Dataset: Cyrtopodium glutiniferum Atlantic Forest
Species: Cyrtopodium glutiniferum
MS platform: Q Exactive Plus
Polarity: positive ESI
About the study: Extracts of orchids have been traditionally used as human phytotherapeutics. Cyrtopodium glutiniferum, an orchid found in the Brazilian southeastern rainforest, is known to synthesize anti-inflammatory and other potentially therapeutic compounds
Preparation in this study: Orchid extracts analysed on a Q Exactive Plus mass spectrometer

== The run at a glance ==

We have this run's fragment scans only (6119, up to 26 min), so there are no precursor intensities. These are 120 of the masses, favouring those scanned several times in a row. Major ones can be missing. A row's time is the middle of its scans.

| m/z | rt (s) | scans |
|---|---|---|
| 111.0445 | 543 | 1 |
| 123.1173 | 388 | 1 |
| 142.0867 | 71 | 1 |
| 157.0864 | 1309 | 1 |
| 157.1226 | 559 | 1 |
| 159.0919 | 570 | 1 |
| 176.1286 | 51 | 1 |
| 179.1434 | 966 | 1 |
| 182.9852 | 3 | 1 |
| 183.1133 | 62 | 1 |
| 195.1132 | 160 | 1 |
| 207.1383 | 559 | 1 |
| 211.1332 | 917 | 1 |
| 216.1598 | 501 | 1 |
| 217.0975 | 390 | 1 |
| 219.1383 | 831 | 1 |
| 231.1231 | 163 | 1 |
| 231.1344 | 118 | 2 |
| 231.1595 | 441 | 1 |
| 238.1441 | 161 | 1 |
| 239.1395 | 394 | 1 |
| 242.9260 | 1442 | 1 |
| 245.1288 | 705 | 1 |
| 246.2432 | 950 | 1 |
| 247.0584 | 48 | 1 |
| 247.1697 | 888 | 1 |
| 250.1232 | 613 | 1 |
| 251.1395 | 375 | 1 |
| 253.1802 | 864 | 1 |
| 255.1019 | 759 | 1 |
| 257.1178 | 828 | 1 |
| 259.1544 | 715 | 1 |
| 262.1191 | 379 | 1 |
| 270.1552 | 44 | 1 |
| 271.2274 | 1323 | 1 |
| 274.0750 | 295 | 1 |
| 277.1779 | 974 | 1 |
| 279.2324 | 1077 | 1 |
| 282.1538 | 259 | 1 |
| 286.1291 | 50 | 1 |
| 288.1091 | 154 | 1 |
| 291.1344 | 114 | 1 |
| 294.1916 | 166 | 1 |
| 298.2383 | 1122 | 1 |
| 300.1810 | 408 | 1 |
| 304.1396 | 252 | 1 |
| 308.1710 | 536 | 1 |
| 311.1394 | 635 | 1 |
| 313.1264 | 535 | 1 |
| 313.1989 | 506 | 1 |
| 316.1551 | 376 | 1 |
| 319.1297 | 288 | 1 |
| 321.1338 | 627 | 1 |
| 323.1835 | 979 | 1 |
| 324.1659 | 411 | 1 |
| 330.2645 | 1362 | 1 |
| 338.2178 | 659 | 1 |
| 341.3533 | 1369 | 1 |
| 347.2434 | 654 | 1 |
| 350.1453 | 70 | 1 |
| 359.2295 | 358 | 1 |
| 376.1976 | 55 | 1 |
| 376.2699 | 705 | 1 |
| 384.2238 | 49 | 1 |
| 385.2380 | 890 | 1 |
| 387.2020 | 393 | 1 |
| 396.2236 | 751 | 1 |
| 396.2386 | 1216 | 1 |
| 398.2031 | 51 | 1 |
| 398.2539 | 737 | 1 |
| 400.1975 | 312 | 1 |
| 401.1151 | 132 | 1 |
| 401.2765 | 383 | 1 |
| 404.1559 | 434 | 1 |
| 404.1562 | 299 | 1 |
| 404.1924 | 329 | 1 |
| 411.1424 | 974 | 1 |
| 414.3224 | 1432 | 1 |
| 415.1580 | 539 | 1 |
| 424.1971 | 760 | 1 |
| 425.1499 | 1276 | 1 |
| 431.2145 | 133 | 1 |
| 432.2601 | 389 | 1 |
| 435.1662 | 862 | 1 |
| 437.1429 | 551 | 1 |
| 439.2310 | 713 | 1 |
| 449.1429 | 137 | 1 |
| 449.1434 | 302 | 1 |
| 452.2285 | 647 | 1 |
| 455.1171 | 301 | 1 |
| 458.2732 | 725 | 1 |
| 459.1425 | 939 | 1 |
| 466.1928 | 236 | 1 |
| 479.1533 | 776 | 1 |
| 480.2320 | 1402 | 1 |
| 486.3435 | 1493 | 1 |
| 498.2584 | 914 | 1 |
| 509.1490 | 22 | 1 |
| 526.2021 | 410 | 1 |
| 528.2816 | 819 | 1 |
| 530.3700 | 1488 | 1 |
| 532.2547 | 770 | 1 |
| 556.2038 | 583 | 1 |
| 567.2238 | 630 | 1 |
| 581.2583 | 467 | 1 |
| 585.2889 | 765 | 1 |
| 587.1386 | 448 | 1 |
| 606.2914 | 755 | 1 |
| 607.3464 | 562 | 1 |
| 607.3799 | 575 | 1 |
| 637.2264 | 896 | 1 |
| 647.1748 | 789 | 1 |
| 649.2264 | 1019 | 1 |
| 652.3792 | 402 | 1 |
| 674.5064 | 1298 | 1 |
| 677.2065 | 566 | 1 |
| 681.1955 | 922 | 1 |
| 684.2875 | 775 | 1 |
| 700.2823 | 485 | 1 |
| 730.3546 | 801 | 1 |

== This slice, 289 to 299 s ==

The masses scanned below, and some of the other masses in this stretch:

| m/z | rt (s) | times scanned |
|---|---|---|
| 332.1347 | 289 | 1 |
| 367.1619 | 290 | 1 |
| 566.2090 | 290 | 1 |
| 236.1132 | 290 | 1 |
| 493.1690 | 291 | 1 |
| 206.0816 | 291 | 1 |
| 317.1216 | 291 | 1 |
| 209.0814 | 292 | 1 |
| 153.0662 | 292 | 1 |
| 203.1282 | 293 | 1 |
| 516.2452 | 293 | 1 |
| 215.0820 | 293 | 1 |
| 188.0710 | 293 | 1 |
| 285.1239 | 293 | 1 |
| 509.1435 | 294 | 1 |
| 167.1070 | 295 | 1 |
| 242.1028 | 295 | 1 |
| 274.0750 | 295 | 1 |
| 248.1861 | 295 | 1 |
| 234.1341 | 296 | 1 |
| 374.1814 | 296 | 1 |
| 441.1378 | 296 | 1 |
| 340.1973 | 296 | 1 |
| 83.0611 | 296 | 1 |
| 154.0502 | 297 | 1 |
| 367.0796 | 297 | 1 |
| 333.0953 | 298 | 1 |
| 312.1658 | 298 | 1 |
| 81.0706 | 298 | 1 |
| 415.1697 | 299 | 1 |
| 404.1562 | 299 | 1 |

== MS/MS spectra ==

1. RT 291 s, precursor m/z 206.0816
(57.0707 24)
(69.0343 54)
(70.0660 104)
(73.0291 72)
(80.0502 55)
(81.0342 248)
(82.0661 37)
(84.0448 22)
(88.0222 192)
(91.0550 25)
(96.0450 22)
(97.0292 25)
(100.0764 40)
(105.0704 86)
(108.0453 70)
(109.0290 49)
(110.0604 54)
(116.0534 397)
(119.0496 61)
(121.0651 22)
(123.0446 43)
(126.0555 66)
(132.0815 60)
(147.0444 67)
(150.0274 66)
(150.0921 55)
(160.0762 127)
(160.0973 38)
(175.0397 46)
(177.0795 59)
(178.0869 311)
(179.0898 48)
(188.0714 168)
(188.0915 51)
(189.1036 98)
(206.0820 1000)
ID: Composition C11H12NO3+; not identified further.
Annotated peaks:
  m/z 69.0343 C4H5O+ (C7H7NO2 lost)
  m/z 70.0660 C4H8N+ (C7H4O3 lost)
  m/z 73.0291 C3H5O2+ (C8H7NO lost)
  m/z 80.0502 C5H6N+ (C6H6O3 lost)
  m/z 81.0342 C5H5O+ (C6H7NO2 lost)
  m/z 82.0661 C5H8N+ (C6H4O3 lost)
  m/z 84.0448 C4H6NO+ (C7H6O2 lost)
  m/z 91.0550 C7H7+ (C4H5NO3 lost)
  m/z 96.0450 C5H6NO+ (C6H6O2 lost)
  m/z 97.0292 C5H5O2+ (C6H7NO lost)
  m/z 105.0704 C8H9+ (C3H3NO3 lost)
  m/z 108.0453 C6H6NO+ (C5H6O2 lost)
  m/z 109.0290 C6H5O2+ (C5H7NO lost)
  m/z 110.0604 C6H8NO+ (C5H4O2 lost)
  m/z 119.0496 C8H7O+ (C3H5NO2 lost)
  m/z 121.0651 C8H9O+ (C3H3NO2 lost)
  m/z 123.0446 C7H7O2+ (C4H5NO lost)
  m/z 126.0555 C6H8NO2+ (C5H4O lost)
  m/z 132.0815 C9H10N+ (C2H2O3 lost)
  m/z 147.0444 C9H7O2+ (C2H5NO lost)
  m/z 150.0921 C9H12NO+ (C2O2 lost)
  m/z 160.0762 C10H10NO+ (CH2O2 lost)
  m/z 175.0397 C10H7O3+ (CH5N lost)
  m/z 177.0795 C10H11NO2+•
  m/z 178.0869 C10H12NO2+ (CO lost)
  m/z 188.0714 C11H10NO2+ (H2O lost)
  m/z 206.0820 C11H12NO3+ precursor

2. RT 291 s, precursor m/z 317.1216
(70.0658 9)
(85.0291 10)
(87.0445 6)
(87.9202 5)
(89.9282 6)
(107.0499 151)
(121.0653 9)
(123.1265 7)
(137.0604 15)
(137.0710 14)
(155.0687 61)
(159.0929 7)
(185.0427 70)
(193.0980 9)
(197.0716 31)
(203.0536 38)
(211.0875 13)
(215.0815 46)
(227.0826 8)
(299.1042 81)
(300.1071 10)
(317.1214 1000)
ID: Tentative composition C12H22NaO8+.
Annotated peaks:
  m/z 85.0291 C4H5O2+
  m/z 87.0445 C4H7O2+
  m/z 107.0499 C7H7O+
  m/z 121.0653 C8H9O+
  m/z 137.0604 C8H9O2+
  m/z 155.0687 C6H12NaO3+ (C6H10O5 lost)
  m/z 185.0427 C6H10NaO5+ (C6H12O3 lost)
  m/z 203.0536 C6H12NaO6+ (C6H10O2 lost)
  m/z 317.1214 C12H22NaO8+ precursor

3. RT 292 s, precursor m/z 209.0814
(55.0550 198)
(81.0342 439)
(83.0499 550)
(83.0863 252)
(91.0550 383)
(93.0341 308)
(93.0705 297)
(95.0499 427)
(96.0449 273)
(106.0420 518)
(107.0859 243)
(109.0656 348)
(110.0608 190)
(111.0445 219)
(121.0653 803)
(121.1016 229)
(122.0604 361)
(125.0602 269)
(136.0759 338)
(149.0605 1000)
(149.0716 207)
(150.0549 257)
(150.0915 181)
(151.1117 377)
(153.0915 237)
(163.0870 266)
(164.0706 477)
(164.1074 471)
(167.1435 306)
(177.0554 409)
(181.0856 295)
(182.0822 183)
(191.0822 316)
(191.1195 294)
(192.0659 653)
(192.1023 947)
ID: Composition C11H13O4+; not identified further.

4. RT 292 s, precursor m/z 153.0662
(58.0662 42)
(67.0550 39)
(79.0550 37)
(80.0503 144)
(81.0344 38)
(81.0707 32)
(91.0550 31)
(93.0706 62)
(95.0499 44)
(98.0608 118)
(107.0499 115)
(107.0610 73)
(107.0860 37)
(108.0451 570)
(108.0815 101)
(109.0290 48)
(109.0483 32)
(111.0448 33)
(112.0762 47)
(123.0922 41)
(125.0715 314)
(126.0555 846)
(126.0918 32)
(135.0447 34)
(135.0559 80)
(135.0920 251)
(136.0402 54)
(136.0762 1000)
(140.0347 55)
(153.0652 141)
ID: Composition C7H9N2O2+; not identified further.
Annotated peaks:
  m/z 80.0503 C5H6N+ (C2H3NO2 lost)
  m/z 95.0499 C6H7O+ (CH2N2O lost)
  m/z 98.0608 C5H8NO+ (C2HNO lost)
  m/z 107.0610 C6H7N2+ (CH2O2 lost)
  m/z 108.0451 C6H6NO+ (CH3NO lost)
  m/z 109.0290 C6H5O2+ (CH4N2 lost)
  m/z 125.0715 C6H9N2O+ (CO lost)
  m/z 126.0555 C6H8NO2+ (HCN lost)
  m/z 135.0559 C7H7N2O+ (H2O lost)
  m/z 136.0402 C7H6NO2+ (NH3 lost)
  m/z 153.0652 C7H9N2O2+ precursor

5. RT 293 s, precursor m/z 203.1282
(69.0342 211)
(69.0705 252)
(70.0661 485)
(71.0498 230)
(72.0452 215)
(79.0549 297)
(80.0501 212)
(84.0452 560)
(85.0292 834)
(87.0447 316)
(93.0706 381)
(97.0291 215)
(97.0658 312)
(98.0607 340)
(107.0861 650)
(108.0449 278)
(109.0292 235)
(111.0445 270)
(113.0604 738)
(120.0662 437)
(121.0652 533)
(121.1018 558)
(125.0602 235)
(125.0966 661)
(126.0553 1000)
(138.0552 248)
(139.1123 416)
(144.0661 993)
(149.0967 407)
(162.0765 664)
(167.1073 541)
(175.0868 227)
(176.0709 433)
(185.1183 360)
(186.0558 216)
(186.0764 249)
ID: Neutral losses: H2O to 185.1183, 2 H2O to 167.1073, 3 H2O to 149.0967, CH2O2 + H2O to 139.1123. By mass alone: 144.0661 C6H10NO3+, 139.1123 C9H15O+, 125.0966 C8H13O+, 113.0604 C6H9O2+, 97.0658 C6H9O+, 87.0447 C4H7O2+, 85.0292 C4H5O2+, 80.0501 C5H6N+, 71.0498 C4H7O+, 69.0705 C5H9+, 69.0342 C4H5O+. Formula: undetermined. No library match.

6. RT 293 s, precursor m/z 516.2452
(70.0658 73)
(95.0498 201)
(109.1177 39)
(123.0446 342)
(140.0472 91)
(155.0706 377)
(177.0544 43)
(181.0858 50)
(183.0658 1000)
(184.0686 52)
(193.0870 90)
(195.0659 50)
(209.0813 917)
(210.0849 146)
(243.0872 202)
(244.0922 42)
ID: Tentative composition C24H38NO11+.
Annotated peaks:
  m/z 95.0498 C6H7O+
  m/z 123.0446 C7H7O2+
  m/z 155.0706 C8H11O3+
  m/z 183.0658 C9H11O4+
  m/z 193.0870 C11H13O3+
  m/z 195.0659 C10H11O4+
  m/z 209.0813 C11H13O4+
  m/z 243.0872 C11H15O6+

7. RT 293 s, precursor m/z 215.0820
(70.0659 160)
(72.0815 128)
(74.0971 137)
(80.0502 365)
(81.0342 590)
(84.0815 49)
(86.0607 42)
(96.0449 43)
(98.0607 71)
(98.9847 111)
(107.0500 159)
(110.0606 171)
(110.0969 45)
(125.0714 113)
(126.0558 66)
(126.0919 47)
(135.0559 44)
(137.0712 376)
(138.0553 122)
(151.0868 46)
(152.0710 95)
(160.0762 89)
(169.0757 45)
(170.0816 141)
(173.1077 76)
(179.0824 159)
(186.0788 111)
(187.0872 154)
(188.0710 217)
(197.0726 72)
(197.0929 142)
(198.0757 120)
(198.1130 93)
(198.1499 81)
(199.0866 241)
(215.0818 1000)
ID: Composition C12H11N2O2+; not identified further.

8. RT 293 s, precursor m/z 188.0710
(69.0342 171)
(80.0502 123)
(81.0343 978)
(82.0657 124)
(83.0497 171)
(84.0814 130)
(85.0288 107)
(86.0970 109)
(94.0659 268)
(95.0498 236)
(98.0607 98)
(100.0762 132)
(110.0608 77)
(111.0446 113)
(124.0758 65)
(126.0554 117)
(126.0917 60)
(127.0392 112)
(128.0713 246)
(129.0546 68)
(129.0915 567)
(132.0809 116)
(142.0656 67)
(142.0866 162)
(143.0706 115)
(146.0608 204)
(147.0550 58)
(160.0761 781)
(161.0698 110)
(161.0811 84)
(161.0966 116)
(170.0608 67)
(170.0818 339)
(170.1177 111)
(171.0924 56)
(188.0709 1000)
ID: Composition C11H10NO2+; not identified further.
Annotated peaks:
  m/z 69.0342 C4H5O+ (C7H5NO lost)
  m/z 80.0502 C5H6N+ (C6H4O2 lost)
  m/z 81.0343 C5H5O+ (C6H5NO lost)
  m/z 83.0497 C5H7O+ (C6H3NO lost)
  m/z 85.0288 C4H5O2+ (C7H5N lost)
  m/z 95.0498 C6H7O+ (C5H3NO lost)
  m/z 111.0446 C6H7O2+ (C5H3N lost)
  m/z 132.0809 C9H10N+ (C2O2 lost)
  m/z 142.0656 C10H8N+ (CH2O2 lost)
  m/z 146.0608 C9H8NO+ (C2H2O lost)
  m/z 160.0761 C10H10NO+ (CO lost)
  m/z 170.0608 C11H8NO+ (H2O lost)
  m/z 188.0709 C11H10NO2+ precursor

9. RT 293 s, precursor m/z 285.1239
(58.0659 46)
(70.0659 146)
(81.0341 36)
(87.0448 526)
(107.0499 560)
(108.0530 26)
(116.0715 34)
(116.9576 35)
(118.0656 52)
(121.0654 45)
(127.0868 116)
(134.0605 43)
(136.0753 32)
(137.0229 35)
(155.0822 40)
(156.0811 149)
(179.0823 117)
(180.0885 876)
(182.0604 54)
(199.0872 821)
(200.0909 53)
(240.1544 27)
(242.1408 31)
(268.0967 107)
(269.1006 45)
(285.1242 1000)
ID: Neutral losses: C5H7NO3 to 156.0811. By mass alone: 127.0868 C6H11N2O+, 121.0654 C8H9O+, 118.0656 C8H8N+, 107.0499 C7H7O+, 87.0448 C4H7O2+, 70.0659 C4H8N+, 58.0659 C3H8N+. Often a marker: 70.0659 (proline immonium); isomers are possible. Formula: undetermined. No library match.

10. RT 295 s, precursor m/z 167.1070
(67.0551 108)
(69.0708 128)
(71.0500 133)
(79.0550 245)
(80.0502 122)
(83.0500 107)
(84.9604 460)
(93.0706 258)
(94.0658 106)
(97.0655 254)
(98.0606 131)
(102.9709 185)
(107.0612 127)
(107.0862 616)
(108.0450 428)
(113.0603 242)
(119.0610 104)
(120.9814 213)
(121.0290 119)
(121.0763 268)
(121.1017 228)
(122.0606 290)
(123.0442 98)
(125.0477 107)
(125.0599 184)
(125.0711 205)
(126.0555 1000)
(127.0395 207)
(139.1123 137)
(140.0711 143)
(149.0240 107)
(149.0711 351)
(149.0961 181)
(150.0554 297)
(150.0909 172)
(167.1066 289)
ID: Ion C10H15O2+, likely [M+H]+ of C10H14O2; structure open. Some main peaks are unassigned, so the spectrum may be mixed.

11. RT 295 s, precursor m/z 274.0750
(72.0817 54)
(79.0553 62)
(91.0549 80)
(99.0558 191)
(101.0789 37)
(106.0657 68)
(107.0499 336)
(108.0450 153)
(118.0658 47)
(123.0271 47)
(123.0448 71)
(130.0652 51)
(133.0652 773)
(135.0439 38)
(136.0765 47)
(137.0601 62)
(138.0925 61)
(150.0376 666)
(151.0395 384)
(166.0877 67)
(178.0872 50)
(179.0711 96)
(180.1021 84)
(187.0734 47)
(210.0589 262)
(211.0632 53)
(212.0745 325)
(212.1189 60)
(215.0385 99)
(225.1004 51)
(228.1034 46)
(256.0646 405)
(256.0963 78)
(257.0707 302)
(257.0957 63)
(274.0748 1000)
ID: Tentative composition C11H16NO5S+.
Annotated peaks:
  m/z 72.0817 C4H10N+
  m/z 79.0553 C6H7+ (C5H9NO5S lost)
  m/z 91.0549 C7H7+ (C4H9NO5S lost)
  m/z 106.0657 C7H8N+ (C4H8O5S lost)
  m/z 107.0499 C7H7O+ (C4H9NO4S lost)
  m/z 108.0450 C6H6NO+ (C5H10O4S lost)
  m/z 118.0658 C8H8N+ (C3H8O5S lost)
  m/z 123.0271 C7H7S+ (C4H9NO5 lost)
  m/z 123.0448 C7H7O2+ (C4H9NO3S lost)
  m/z 130.0652 C9H8N+
  m/z 133.0652 C9H9O+ (C2H7NO4S lost)
  m/z 135.0439 C8H7O2+ (C3H9NO3S lost)
  m/z 136.0765 C8H10NO+ (C3H6O4S lost)
  m/z 137.0601 C8H9O2+ (C3H7NO3S lost)
  m/z 138.0925 C8H12NO+ (C3H4O4S lost)
  m/z 150.0376 C8H8NS+ (C3H8O5 lost)
  m/z 151.0395 C8H7O3+ (C3H9NO2S lost)
  m/z 166.0877 C9H12NO2+ (C2H4O3S lost)
  m/z 178.0872 C10H12NO2+ (CH4O3S lost)
  m/z 179.0711 C10H11O3+ (CH5NO2S lost)
  m/z 180.1021 C10H14NO2+ (CH2O3S lost)
  m/z 210.0589 C10H12NO2S+ (CH2O2 + H2O lost)
  m/z 212.0745 C10H14NO2S+ (CH2O3 lost)
  m/z 215.0385 C9H11O4S+ (C2H5NO lost)
  m/z 256.0646 C11H14NO4S+ (H2O lost)
  m/z 274.0748 C11H16NO5S+ precursor

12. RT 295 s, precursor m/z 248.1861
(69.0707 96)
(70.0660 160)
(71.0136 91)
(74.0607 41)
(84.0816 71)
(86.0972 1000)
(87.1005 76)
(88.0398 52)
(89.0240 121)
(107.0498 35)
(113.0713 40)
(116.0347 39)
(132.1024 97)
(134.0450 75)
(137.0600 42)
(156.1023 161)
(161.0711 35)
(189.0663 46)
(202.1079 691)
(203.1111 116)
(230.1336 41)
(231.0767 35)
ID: Tentative composition C12H26NO4+.
Annotated peaks:
  m/z 69.0707 C5H9+ (C7H17NO4 lost)
  m/z 70.0660 C4H8N+ (C8H18O4 lost)
  m/z 71.0136 C3H3O2+
  m/z 74.0607 C3H8NO+ (C9H18O3 lost)
  m/z 84.0816 C5H10N+ (C7H16O4 lost)
  m/z 86.0972 C5H12N+ (C7H14O4 lost)
  m/z 88.0398 C3H6NO2+ (C9H20O2 lost)
  m/z 89.0240 C3H5O3+ (C9H21NO lost)
  m/z 132.1024 C6H14NO2+ (C6H12O2 lost)
  m/z 134.0450 C4H8NO4+ (C8H18 lost)

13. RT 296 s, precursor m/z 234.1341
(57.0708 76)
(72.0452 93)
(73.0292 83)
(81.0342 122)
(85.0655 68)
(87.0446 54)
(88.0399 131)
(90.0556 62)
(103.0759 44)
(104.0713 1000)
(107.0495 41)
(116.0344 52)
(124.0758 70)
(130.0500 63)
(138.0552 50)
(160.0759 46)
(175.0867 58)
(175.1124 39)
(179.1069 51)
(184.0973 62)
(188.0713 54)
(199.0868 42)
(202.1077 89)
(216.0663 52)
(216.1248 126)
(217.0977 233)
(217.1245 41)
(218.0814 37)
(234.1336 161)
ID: [M+H]+ of C10H19NO5; best candidate, uncertain: Methyl pantothenate, COC(=O)CCNC(=O)C(O)C(C)(C)CO.
Annotated peaks:
  m/z 57.0708 C4H9+ (C6H11NO5 lost)
  m/z 72.0452 C3H6NO+ (C7H14O4 lost)
  m/z 73.0292 C3H5O2+ (C7H15NO3 lost)
  m/z 81.0342 C5H5O+
  m/z 85.0655 C5H9O+ (C5H11NO4 lost)
  m/z 87.0446 C4H7O2+ (C6H13NO3 lost)
  m/z 88.0399 C3H6NO2+ (C7H14O3 lost)
  m/z 90.0556 C3H8NO2+ (C7H12O3 lost)
  m/z 103.0759 C5H11O2+ (C5H9NO3 lost)
  m/z 104.0713 C4H10NO2+ (C6H10O3 lost)
  m/z 107.0495 C7H7O+
  m/z 116.0344 C4H6NO3+ (C6H14O2 lost)
  m/z 124.0758 C7H10NO+
  m/z 130.0500 C5H8NO3+ (C5H12O2 lost)
  m/z 138.0552 C7H8NO2+
  m/z 184.0973 C9H14NO3+
  m/z 202.1077 C9H16NO4+ (CH4O lost)
  m/z 216.1248 C10H18NO4+ (H2O lost)
  m/z 234.1336 C10H20NO5+ precursor
Candidates for C10H19NO5 [M+H]+, with the chance of each:
  0.60 Methyl pantothenate, COC(=O)CCNC(=O)C(O)C(C)(C)CO
  0.40 not listed

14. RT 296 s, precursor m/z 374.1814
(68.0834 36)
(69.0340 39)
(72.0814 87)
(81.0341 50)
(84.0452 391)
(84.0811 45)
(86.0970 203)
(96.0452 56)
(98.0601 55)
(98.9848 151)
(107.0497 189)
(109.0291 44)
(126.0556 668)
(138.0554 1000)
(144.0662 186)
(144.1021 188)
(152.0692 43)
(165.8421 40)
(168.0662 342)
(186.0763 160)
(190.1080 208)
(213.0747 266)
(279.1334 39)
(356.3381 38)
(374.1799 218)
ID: Tentative composition C17H28NO8+.
Annotated peaks:
  m/z 72.0814 C4H10N+
  m/z 81.0341 C5H5O+
  m/z 84.0452 C4H6NO+
  m/z 84.0811 C5H10N+
  m/z 86.0970 C5H12N+
  m/z 96.0452 C5H6NO+
  m/z 98.0601 C5H8NO+
  m/z 107.0497 C7H7O+
  m/z 109.0291 C6H5O2+
  m/z 126.0556 C6H8NO2+
  m/z 138.0554 C7H8NO2+
  m/z 144.0662 C6H10NO3+
  m/z 144.1021 C7H14NO2+
  m/z 168.0662 C8H10NO3+
  m/z 186.0763 C8H12NO4+ (C9H16O4 lost)
  m/z 190.1080 C8H16NO4+ (C9H12O4 lost)
  m/z 374.1799 C17H28NO8+ precursor

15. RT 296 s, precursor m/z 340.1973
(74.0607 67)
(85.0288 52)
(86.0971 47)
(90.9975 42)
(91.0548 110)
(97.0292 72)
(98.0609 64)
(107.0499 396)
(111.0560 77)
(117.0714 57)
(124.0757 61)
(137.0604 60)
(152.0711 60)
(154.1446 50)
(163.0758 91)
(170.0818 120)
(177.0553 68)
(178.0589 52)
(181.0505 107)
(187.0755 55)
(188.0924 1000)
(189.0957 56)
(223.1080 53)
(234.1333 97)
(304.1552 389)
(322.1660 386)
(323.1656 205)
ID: By mass alone: 137.0604 C8H9O2+, 111.0560 C5H7N2O+, 107.0499 C7H7O+, 98.0609 C5H8NO+, 97.0292 C5H5O2+, 91.0548 C7H7+, 85.0288 C4H5O2+, 74.0607 C3H8NO+. Formula: undetermined. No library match.

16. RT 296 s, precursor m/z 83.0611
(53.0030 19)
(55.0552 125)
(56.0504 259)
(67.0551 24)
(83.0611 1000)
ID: Tentative composition C4H7N2+.
Annotated peaks:
  m/z 56.0504 C3H6N+ (HCN lost)
  m/z 83.0611 C4H7N2+ precursor
Candidates for C4H6N2 [M+H]+, with the chance of each:
  0.09 Fomepizole, Cc1cn[nH]c1
  0.07 4-methylimidazole, Cc1cnc[nH]1
  0.05 1-Methylimidazole, Cn1ccnc1
  0.04 2-Methylimidazole, Cc1ncc[nH]1
  0.75 not listed

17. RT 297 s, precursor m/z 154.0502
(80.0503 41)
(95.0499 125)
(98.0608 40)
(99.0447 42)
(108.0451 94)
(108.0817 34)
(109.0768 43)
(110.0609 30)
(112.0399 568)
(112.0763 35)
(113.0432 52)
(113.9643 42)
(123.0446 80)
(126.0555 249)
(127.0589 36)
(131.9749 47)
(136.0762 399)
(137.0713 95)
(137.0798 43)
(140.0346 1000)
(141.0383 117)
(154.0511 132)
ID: Ion C7H8NO3+, likely [M+H]+ of C7H7NO3; structure open.
Annotated peaks:
  m/z 80.0503 C5H6N+ (C2H2O3 lost)
  m/z 95.0499 C6H7O+ (CHNO2 lost)
  m/z 98.0608 C5H8NO+ (C2O2 lost)
  m/z 99.0447 C5H7O2+ (C2HNO lost)
  m/z 108.0451 C6H6NO+ (CH2O2 lost)
  m/z 112.0399 C5H6NO2+ (C2H2O lost)
  m/z 126.0555 C6H8NO2+ (CO lost)
  m/z 140.0346 C6H6NO3+ (CH2 lost)
  m/z 154.0511 C7H8NO3+ precursor

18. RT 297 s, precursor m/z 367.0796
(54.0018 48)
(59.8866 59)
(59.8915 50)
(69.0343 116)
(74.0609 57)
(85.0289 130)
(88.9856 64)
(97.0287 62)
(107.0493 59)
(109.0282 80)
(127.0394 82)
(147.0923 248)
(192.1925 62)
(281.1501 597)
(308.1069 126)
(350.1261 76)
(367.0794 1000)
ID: Composition C15H20KO8+; not identified further. This ion alone may not settle the call.

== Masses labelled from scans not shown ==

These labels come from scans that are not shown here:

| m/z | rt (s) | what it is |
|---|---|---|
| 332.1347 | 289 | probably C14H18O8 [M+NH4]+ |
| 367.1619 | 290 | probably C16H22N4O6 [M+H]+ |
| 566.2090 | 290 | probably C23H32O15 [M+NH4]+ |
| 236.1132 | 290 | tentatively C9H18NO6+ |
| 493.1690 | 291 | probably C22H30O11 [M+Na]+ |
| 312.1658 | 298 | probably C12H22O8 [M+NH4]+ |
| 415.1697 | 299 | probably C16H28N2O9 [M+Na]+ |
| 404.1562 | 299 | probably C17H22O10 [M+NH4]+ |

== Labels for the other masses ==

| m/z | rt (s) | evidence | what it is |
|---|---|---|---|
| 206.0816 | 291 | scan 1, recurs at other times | C11H12NO3+ (perhaps background, or a peak's tail) |
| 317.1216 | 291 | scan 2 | tentatively C12H22NaO8+ |
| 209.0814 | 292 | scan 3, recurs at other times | probably C11H13O4+ (perhaps background, or a peak's tail) |
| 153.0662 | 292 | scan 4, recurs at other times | C7H9N2O2+ (perhaps background, or a peak's tail) |
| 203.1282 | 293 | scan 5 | not assigned |
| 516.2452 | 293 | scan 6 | tentatively C24H38NO11+ |
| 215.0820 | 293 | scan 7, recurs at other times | probably C12H11N2O2+ (perhaps background, or a peak's tail) |
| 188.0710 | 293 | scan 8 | C11H10NO2+ |
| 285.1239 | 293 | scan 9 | not assigned |
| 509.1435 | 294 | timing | probably [M+K]+ of the molecule that gives 493.1690 (C22H30O11) |
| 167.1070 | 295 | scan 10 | probably C10H14O2 [M+H]+ (the spectrum may be mixed) |
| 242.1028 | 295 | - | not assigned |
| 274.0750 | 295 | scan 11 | tentatively C11H16NO5S+ |
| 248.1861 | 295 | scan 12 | tentatively C12H26NO4+ |
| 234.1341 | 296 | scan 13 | tentatively Methyl pantothenate, C10H19NO5 [M+H]+ |
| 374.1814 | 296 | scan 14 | tentatively C17H28NO8+ |
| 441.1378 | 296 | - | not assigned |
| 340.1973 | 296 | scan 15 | not assigned |
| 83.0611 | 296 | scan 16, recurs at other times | tentatively C4H7N2+ (perhaps background, or a peak's tail) |
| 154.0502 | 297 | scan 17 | probably C7H7NO3 [M+H]+ |
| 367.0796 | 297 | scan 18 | probably C15H20KO8+ |
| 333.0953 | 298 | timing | probably [M+K]+ of the molecule that gives 312.1658 (C12H22O8) |
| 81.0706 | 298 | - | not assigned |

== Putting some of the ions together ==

- At 291 s, 2 masses probably come from one molecule, C22H30O11: 493.1690 [M+Na]+ and 509.1435 [M+K]+.
- At 298 s, 2 masses probably come from one molecule, C12H22O8: 312.1658 [M+NH4]+ and 333.0953 [M+K]+.